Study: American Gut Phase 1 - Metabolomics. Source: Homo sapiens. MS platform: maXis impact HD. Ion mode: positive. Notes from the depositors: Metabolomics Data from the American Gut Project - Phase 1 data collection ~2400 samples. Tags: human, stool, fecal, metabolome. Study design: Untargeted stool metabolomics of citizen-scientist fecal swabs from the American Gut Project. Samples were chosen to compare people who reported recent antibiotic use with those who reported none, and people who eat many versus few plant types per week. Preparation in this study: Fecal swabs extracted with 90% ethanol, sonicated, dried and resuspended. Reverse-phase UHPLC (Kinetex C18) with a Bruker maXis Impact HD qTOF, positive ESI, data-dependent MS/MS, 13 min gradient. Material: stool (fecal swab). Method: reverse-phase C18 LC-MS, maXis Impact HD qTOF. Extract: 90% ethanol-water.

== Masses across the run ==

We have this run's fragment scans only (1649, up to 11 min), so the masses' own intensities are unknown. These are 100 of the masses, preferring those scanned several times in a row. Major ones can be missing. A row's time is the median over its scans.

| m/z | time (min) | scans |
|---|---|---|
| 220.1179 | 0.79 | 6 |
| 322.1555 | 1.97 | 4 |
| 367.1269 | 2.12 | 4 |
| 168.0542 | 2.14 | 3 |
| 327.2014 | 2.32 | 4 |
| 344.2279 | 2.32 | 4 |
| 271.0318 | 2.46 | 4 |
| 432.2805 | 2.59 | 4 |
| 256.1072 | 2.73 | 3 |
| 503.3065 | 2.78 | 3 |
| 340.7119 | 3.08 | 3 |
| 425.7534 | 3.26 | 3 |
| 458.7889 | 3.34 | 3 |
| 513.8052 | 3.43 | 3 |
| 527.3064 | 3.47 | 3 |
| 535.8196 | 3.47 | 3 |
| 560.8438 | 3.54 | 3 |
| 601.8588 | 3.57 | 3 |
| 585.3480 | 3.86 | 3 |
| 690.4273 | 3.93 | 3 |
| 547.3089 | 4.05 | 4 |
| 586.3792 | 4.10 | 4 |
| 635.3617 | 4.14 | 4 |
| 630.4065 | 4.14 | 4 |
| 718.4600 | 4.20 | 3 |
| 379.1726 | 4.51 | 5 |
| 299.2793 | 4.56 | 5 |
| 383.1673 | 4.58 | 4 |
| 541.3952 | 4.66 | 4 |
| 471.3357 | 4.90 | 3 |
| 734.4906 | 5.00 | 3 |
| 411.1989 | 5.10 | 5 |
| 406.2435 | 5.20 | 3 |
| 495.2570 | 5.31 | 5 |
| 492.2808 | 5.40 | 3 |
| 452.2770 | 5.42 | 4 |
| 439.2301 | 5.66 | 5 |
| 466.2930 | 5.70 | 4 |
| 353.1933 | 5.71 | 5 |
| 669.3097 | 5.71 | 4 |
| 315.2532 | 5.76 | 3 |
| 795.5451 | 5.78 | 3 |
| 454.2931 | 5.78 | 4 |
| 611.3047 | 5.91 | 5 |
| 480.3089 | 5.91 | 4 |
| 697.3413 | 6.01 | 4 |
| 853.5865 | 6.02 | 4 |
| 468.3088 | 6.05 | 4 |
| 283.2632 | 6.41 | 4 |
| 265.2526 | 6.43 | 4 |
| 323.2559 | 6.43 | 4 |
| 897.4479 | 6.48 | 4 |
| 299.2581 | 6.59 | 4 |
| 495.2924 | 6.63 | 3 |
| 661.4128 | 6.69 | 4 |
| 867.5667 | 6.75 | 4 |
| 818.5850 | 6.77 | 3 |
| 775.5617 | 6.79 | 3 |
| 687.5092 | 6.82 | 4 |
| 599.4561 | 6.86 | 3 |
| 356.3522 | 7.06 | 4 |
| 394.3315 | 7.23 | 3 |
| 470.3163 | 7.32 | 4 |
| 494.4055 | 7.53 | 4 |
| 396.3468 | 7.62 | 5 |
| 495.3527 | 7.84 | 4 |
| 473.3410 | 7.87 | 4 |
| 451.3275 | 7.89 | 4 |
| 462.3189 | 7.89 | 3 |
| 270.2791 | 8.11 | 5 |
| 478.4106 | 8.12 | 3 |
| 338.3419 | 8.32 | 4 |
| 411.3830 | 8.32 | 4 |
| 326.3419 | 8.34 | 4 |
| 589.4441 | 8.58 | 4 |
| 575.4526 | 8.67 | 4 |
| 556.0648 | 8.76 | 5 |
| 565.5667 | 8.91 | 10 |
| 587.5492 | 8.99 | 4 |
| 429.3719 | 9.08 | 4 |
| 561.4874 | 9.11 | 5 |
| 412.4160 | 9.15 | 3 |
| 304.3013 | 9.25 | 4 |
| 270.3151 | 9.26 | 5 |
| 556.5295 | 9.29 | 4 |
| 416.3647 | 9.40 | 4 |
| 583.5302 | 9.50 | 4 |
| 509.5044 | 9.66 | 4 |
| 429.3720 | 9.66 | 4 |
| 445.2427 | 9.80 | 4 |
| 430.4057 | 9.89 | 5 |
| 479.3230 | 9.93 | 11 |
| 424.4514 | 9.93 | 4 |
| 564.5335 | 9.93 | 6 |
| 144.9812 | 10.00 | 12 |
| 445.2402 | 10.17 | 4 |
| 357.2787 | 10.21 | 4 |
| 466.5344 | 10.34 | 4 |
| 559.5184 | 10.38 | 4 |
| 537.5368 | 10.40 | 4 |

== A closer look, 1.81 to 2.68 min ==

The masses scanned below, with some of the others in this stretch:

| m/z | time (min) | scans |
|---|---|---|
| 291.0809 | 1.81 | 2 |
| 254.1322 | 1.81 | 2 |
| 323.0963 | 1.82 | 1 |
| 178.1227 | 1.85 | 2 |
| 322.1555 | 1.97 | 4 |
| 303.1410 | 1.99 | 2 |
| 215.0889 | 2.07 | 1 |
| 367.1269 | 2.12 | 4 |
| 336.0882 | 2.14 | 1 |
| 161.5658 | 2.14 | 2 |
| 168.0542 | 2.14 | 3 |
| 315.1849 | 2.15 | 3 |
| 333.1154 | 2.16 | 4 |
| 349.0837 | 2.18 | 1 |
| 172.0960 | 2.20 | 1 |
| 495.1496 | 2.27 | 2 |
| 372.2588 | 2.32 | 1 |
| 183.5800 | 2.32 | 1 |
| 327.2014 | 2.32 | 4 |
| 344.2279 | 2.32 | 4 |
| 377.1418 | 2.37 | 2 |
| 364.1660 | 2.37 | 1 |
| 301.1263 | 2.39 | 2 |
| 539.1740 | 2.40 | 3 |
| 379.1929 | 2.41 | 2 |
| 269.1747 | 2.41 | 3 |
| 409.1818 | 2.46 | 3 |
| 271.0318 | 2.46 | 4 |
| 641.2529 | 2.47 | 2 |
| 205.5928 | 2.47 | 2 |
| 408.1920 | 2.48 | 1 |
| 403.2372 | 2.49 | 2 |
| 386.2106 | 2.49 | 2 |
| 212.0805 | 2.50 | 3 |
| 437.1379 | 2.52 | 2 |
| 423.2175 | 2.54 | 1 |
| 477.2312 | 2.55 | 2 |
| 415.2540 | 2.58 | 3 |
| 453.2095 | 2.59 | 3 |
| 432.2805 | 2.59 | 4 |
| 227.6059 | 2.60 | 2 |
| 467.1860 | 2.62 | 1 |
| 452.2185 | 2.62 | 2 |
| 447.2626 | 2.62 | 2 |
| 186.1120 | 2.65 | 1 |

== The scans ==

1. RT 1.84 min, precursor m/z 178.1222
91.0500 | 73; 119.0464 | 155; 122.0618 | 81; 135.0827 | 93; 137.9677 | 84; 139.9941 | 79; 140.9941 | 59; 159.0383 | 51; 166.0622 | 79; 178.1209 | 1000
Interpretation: Ion formula C11H16NO+; adduct and structure open. A better scan would help confirm this.

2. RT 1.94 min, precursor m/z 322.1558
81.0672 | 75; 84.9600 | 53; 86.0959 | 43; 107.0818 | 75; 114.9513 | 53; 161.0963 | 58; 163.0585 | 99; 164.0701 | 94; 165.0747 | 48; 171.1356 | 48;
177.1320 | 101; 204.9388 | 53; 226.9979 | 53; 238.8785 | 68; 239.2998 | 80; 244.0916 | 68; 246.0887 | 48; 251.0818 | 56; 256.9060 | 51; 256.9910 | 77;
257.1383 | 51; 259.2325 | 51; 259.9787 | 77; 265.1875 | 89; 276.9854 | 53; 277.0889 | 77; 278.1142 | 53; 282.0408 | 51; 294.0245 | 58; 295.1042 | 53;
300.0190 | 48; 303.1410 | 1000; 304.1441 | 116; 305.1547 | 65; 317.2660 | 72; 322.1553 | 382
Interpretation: Ion formula probably C19H20N3O2+. A better scan would help confirm this.

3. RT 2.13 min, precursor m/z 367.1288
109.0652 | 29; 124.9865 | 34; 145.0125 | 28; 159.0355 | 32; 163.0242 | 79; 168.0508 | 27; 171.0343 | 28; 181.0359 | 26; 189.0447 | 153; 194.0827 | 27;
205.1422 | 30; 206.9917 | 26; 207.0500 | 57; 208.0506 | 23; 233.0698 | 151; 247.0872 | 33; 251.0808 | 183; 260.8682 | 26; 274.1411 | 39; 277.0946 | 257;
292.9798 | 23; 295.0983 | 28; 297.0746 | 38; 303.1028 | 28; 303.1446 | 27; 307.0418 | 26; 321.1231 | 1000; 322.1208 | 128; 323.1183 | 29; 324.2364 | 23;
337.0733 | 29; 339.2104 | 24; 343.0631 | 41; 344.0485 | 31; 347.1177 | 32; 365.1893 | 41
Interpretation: Ion formula probably C18H18F3N2O3+. A better scan would help confirm this.

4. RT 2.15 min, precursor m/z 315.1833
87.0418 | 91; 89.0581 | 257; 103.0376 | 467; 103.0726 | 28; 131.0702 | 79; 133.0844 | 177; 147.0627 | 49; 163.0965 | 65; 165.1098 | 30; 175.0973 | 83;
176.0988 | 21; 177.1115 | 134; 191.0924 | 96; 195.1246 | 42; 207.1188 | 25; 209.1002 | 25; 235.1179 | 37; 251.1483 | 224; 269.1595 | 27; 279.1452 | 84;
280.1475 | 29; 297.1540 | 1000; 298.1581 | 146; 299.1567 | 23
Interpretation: Likely magnesium adduct ion: MgC15H31O3S+.

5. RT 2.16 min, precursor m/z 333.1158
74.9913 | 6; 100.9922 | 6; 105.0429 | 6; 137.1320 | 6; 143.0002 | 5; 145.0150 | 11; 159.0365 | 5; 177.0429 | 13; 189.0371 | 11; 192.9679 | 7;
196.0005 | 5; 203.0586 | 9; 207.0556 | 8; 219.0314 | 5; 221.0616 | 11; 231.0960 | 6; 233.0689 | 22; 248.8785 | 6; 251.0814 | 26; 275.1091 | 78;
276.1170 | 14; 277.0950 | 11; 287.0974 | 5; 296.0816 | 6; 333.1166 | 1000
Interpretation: Ion formula probably C12H22NaO9+. A better scan would help confirm this.
Fragment ions:
  333.1166 precursor
  275.1091 C10H20NaO7+
  221.0616 C6H14NaO7+
  189.0371 C5H10NaO6+
  137.1320 C10H17+

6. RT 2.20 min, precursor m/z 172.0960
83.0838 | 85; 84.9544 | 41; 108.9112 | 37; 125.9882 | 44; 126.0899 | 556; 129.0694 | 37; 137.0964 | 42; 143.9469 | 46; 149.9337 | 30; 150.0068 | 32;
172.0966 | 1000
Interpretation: Ion formula C8H14NO3+; adduct and structure open. A better scan would help confirm this.

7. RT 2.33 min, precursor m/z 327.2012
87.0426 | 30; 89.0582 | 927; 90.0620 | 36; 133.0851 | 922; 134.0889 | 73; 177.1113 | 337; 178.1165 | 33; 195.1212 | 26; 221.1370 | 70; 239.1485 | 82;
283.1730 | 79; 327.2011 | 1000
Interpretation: Ion formula C14H31O8+; adduct and structure open. Likely class: Organooxygen compounds.
Fragment ions:
  327.2011 precursor
  283.1730 C12H27O7+
  239.1485 C10H23O6+
  221.1370 C10H21O5+
  177.1113 C8H17O4+
  133.0851 C6H13O3+

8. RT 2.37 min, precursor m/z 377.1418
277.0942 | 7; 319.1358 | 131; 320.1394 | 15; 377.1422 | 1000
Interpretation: Ion formula probably C14H26NaO10+.
Fragment ions:
  377.1422 precursor
  319.1358 C12H24NaO8+

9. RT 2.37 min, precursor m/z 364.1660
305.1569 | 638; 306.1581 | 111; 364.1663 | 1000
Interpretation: Ion formula probably C21H22N3O3+. A better scan would help confirm this.

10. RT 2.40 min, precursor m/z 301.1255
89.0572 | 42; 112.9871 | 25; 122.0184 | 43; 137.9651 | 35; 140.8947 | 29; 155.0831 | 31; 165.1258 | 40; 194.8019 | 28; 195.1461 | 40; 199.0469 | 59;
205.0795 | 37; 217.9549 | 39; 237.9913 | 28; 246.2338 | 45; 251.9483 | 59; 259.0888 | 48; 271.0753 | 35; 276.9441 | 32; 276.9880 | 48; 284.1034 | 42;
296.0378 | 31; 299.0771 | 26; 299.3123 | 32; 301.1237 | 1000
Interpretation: Ion formula C12H22NaO7+; adduct and structure open. Another ion of the same compound would help confirm this.

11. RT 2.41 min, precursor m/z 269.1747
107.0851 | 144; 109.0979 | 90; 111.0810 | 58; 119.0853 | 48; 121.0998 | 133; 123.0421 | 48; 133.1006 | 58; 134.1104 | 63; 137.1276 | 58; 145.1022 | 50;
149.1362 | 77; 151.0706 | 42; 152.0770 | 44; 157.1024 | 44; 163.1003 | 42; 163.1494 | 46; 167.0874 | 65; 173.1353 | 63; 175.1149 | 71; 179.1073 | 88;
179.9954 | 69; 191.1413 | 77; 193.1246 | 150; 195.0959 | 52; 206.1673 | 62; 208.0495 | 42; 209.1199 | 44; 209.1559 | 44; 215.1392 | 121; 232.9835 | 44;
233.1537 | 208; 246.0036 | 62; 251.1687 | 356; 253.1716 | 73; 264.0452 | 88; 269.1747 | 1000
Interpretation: Ion formula C15H25O4+; adduct and structure open.

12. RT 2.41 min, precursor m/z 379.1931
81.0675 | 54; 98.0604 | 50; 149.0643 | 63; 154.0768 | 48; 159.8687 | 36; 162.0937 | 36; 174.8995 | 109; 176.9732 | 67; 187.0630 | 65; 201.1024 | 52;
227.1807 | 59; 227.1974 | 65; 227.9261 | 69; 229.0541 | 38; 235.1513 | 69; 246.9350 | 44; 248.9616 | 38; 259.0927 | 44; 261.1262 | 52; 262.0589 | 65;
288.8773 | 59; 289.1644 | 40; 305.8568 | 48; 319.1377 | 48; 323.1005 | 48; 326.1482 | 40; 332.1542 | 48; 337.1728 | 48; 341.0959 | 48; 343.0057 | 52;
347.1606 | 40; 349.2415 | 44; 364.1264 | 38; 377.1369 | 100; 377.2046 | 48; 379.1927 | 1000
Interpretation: Ion formula probably C15H32NaO9+. Another ion of the same compound would help confirm this.

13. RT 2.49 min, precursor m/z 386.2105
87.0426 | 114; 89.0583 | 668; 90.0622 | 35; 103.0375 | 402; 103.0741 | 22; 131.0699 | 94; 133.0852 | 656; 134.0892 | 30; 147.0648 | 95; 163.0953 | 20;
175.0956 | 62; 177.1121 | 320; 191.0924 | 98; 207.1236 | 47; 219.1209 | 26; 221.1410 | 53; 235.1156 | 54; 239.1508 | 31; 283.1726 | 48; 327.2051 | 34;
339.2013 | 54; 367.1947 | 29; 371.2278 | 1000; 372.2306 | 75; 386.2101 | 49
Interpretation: Likely magnesium adduct ion: MgC13H34N2O9+.

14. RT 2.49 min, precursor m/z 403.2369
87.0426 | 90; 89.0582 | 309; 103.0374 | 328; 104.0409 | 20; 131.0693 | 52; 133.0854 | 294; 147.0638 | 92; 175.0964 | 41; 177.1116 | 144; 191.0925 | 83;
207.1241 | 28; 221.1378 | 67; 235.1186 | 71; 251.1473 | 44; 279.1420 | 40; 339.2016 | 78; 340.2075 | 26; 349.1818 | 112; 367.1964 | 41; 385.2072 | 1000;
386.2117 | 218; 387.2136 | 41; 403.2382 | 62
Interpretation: Likely magnesium adduct ion: MgC14H36N4O6Na+.

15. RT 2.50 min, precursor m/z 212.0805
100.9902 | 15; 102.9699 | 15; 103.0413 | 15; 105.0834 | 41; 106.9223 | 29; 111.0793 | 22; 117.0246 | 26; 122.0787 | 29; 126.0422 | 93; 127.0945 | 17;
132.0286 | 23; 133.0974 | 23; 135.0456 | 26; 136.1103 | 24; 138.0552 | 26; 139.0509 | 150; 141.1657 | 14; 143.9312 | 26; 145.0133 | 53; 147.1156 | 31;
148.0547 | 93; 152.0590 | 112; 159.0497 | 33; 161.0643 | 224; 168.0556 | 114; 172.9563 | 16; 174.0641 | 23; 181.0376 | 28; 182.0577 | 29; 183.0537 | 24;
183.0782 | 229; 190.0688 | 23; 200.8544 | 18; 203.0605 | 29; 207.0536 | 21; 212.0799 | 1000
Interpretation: Ion formula probably C12H10N3O+. A better scan would help confirm this.

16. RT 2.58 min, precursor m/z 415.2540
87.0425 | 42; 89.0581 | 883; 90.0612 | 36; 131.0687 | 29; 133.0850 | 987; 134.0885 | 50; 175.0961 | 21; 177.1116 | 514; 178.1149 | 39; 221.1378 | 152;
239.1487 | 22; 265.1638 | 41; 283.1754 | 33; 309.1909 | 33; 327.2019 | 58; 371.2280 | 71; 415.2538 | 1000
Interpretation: [M+H]+ of Nonaethylene glycol (C18H38O10); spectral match. OCCOCCOCCOCCOCCOCCOCCOCCOCCO. Belongs to Organooxygen compounds.
Fragment ions:
  415.2538 precursor
  371.2280 C16H35O9+
  327.2019 C14H31O8+ (piece *OCCOCCOCCOCCOCCOCCOCCO)
  309.1909 C14H29O7+ (piece *CCOCCOCCOCCOCCOCCOCCO)
  283.1754 C12H27O7+ (piece *OCCOCCOCCOCCOCCOCCO)
  265.1638 C12H25O6+ (piece *CCOCCOCCOCCOCCOCCO)
  239.1487 C10H23O6+ (piece *OCCOCCOCCOCCOCCO)
  221.1378 C10H21O5+ (piece *CCOCCOCCOCCOCCO)
  177.1116 C8H17O4+ (piece *CCOCCOCCOCCO)
  175.0961 C8H15O4+
  133.0850 C6H13O3+ (piece *CCOCCOCCO)

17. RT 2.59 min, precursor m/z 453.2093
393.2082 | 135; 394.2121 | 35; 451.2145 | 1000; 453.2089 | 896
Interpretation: Elutes with scan 16, and the two masses fit one molecule, C18H38O10, as [M+H]+ there and [M+K]+ here. That would make the ion C18H38KO10+.

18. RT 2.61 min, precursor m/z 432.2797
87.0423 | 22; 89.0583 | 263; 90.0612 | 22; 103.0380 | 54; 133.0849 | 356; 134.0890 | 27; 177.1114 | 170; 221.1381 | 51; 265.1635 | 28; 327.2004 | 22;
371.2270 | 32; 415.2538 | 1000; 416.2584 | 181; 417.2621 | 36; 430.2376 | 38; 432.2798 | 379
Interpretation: Elutes with scan 16, and the two masses fit one molecule, C18H38O10, as [M+H]+ there and [M+NH4]+ here. Likely Nonaethylene glycol, OCCOCCOCCOCCOCCOCCOCCOCCOCCO (C18H38O10, [M+NH4]+). Likely class: Organooxygen compounds.
Fragment ions:
  432.2798 precursor
  415.2538 C18H39O10+
  221.1381 C10H21O5+ (piece *CCOCCOCCOCCOCCO)
  177.1114 C8H17O4+ (piece *CCOCCOCCOCCO)
  133.0849 C6H13O3+ (piece *CCOCCOCCO)
  103.0380 C4H7O3+
Possible structures for C18H38O10 [M+NH4]+ (probability):
  Nonaethylene glycol, OCCOCCOCCOCCOCCOCCOCCOCCOCCO 87%
  something else 13%

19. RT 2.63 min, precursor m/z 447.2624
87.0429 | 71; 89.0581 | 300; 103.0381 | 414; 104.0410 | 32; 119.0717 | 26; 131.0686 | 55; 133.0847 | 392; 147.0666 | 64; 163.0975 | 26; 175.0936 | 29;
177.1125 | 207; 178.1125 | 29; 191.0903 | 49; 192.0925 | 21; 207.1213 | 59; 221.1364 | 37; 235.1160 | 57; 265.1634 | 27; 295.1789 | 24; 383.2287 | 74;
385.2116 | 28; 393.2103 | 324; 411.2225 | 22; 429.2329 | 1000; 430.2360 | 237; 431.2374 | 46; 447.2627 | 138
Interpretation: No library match. No formula scored well. Small ions: 103.0381 C4H7O3+, 87.0429 C4H7O2+.

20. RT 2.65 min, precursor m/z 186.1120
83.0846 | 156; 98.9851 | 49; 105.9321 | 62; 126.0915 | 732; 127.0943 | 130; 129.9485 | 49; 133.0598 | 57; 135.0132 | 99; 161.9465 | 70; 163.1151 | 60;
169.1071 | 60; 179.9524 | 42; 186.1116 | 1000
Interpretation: Ion formula C9H16NO3+; adduct and structure open. A better scan would help confirm this.
Fragment ions:
  186.1116 precursor
  126.0915 C7H12NO+
  83.0846 C6H11+

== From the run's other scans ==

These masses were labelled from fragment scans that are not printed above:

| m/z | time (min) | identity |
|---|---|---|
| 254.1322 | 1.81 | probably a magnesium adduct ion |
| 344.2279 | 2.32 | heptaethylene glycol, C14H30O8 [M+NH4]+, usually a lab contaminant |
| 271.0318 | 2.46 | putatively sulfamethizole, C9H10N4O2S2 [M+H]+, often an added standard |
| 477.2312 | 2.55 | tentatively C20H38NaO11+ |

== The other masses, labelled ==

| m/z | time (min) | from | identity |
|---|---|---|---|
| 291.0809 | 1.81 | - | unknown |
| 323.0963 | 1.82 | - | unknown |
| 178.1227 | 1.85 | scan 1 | probably C11H16NO+ |
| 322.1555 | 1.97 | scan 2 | tentatively C19H20N3O2+ |
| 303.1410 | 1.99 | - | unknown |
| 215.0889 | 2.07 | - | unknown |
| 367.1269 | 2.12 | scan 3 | tentatively C18H18F3N2O3+ |
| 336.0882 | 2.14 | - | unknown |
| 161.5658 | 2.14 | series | probably an ethoxylated polymer, in a series 44.026 Da apart in neutral mass |
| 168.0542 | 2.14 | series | probably an ethoxylated polymer, in a series 44.026 Da apart in neutral mass |
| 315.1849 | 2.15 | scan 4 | probably a magnesium adduct ion |
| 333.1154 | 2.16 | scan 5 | tentatively C12H22NaO9+ |
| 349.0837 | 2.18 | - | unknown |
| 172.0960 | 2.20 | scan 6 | probably C8H14NO3+ |
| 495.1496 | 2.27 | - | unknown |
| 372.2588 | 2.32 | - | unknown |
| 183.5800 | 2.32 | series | probably an ethoxylated polymer, in a series 44.026 Da apart in neutral mass |
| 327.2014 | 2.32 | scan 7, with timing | probably [M+H]+ of the molecule that gives 344.2279 (heptaethylene glycol), usually a lab contaminant |
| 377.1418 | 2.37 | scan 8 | tentatively C14H26NaO10+ |
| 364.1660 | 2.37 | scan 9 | tentatively C21H22N3O3+ |
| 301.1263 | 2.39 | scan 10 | probably C12H22NaO7+ |
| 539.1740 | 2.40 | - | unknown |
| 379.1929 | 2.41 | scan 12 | tentatively C15H32NaO9+ |
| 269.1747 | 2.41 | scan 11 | probably C15H25O4+ |
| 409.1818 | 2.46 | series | probably an ethoxylated polymer, in a series 44.026 Da apart in neutral mass |
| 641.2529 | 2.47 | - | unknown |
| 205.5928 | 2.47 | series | probably an ethoxylated polymer, in a series 44.026 Da apart in neutral mass |
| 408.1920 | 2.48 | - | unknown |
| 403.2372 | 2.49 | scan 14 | probably a magnesium adduct ion |
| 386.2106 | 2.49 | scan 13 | probably a magnesium adduct ion |
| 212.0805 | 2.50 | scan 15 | tentatively C12H10N3O+ |
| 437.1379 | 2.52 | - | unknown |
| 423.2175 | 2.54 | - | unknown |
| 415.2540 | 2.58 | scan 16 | putatively Nonaethylene glycol, C18H38O10 [M+H]+, usually a lab contaminant |
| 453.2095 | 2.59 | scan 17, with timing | probably [M+K]+ of the molecule that gives 415.2540 (putatively Nonaethylene glycol), usually a lab contaminant |
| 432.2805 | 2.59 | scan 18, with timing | probably [M+NH4]+ of the molecule that gives 415.2540 (putatively Nonaethylene glycol), usually a lab contaminant |
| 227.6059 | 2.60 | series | probably an ethoxylated polymer, in a series 44.026 Da apart in neutral mass |
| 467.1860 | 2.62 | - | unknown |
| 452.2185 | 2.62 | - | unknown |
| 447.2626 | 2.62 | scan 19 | unknown |
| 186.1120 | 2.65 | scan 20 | probably C9H16NO3+ |

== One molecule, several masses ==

- At 2.32 min, 2 masses probably come from one molecule, heptaethylene glycol (C14H30O8), usually a lab contaminant: 344.2279 [M+NH4]+ and 327.2014 [M+H]+.
- At 2.58 min, 3 masses probably come from one molecule, putatively Nonaethylene glycol (C18H38O10), usually a lab contaminant: 415.2540 [M+H]+, 432.2805 [M+NH4]+ and 453.2095 [M+K]+.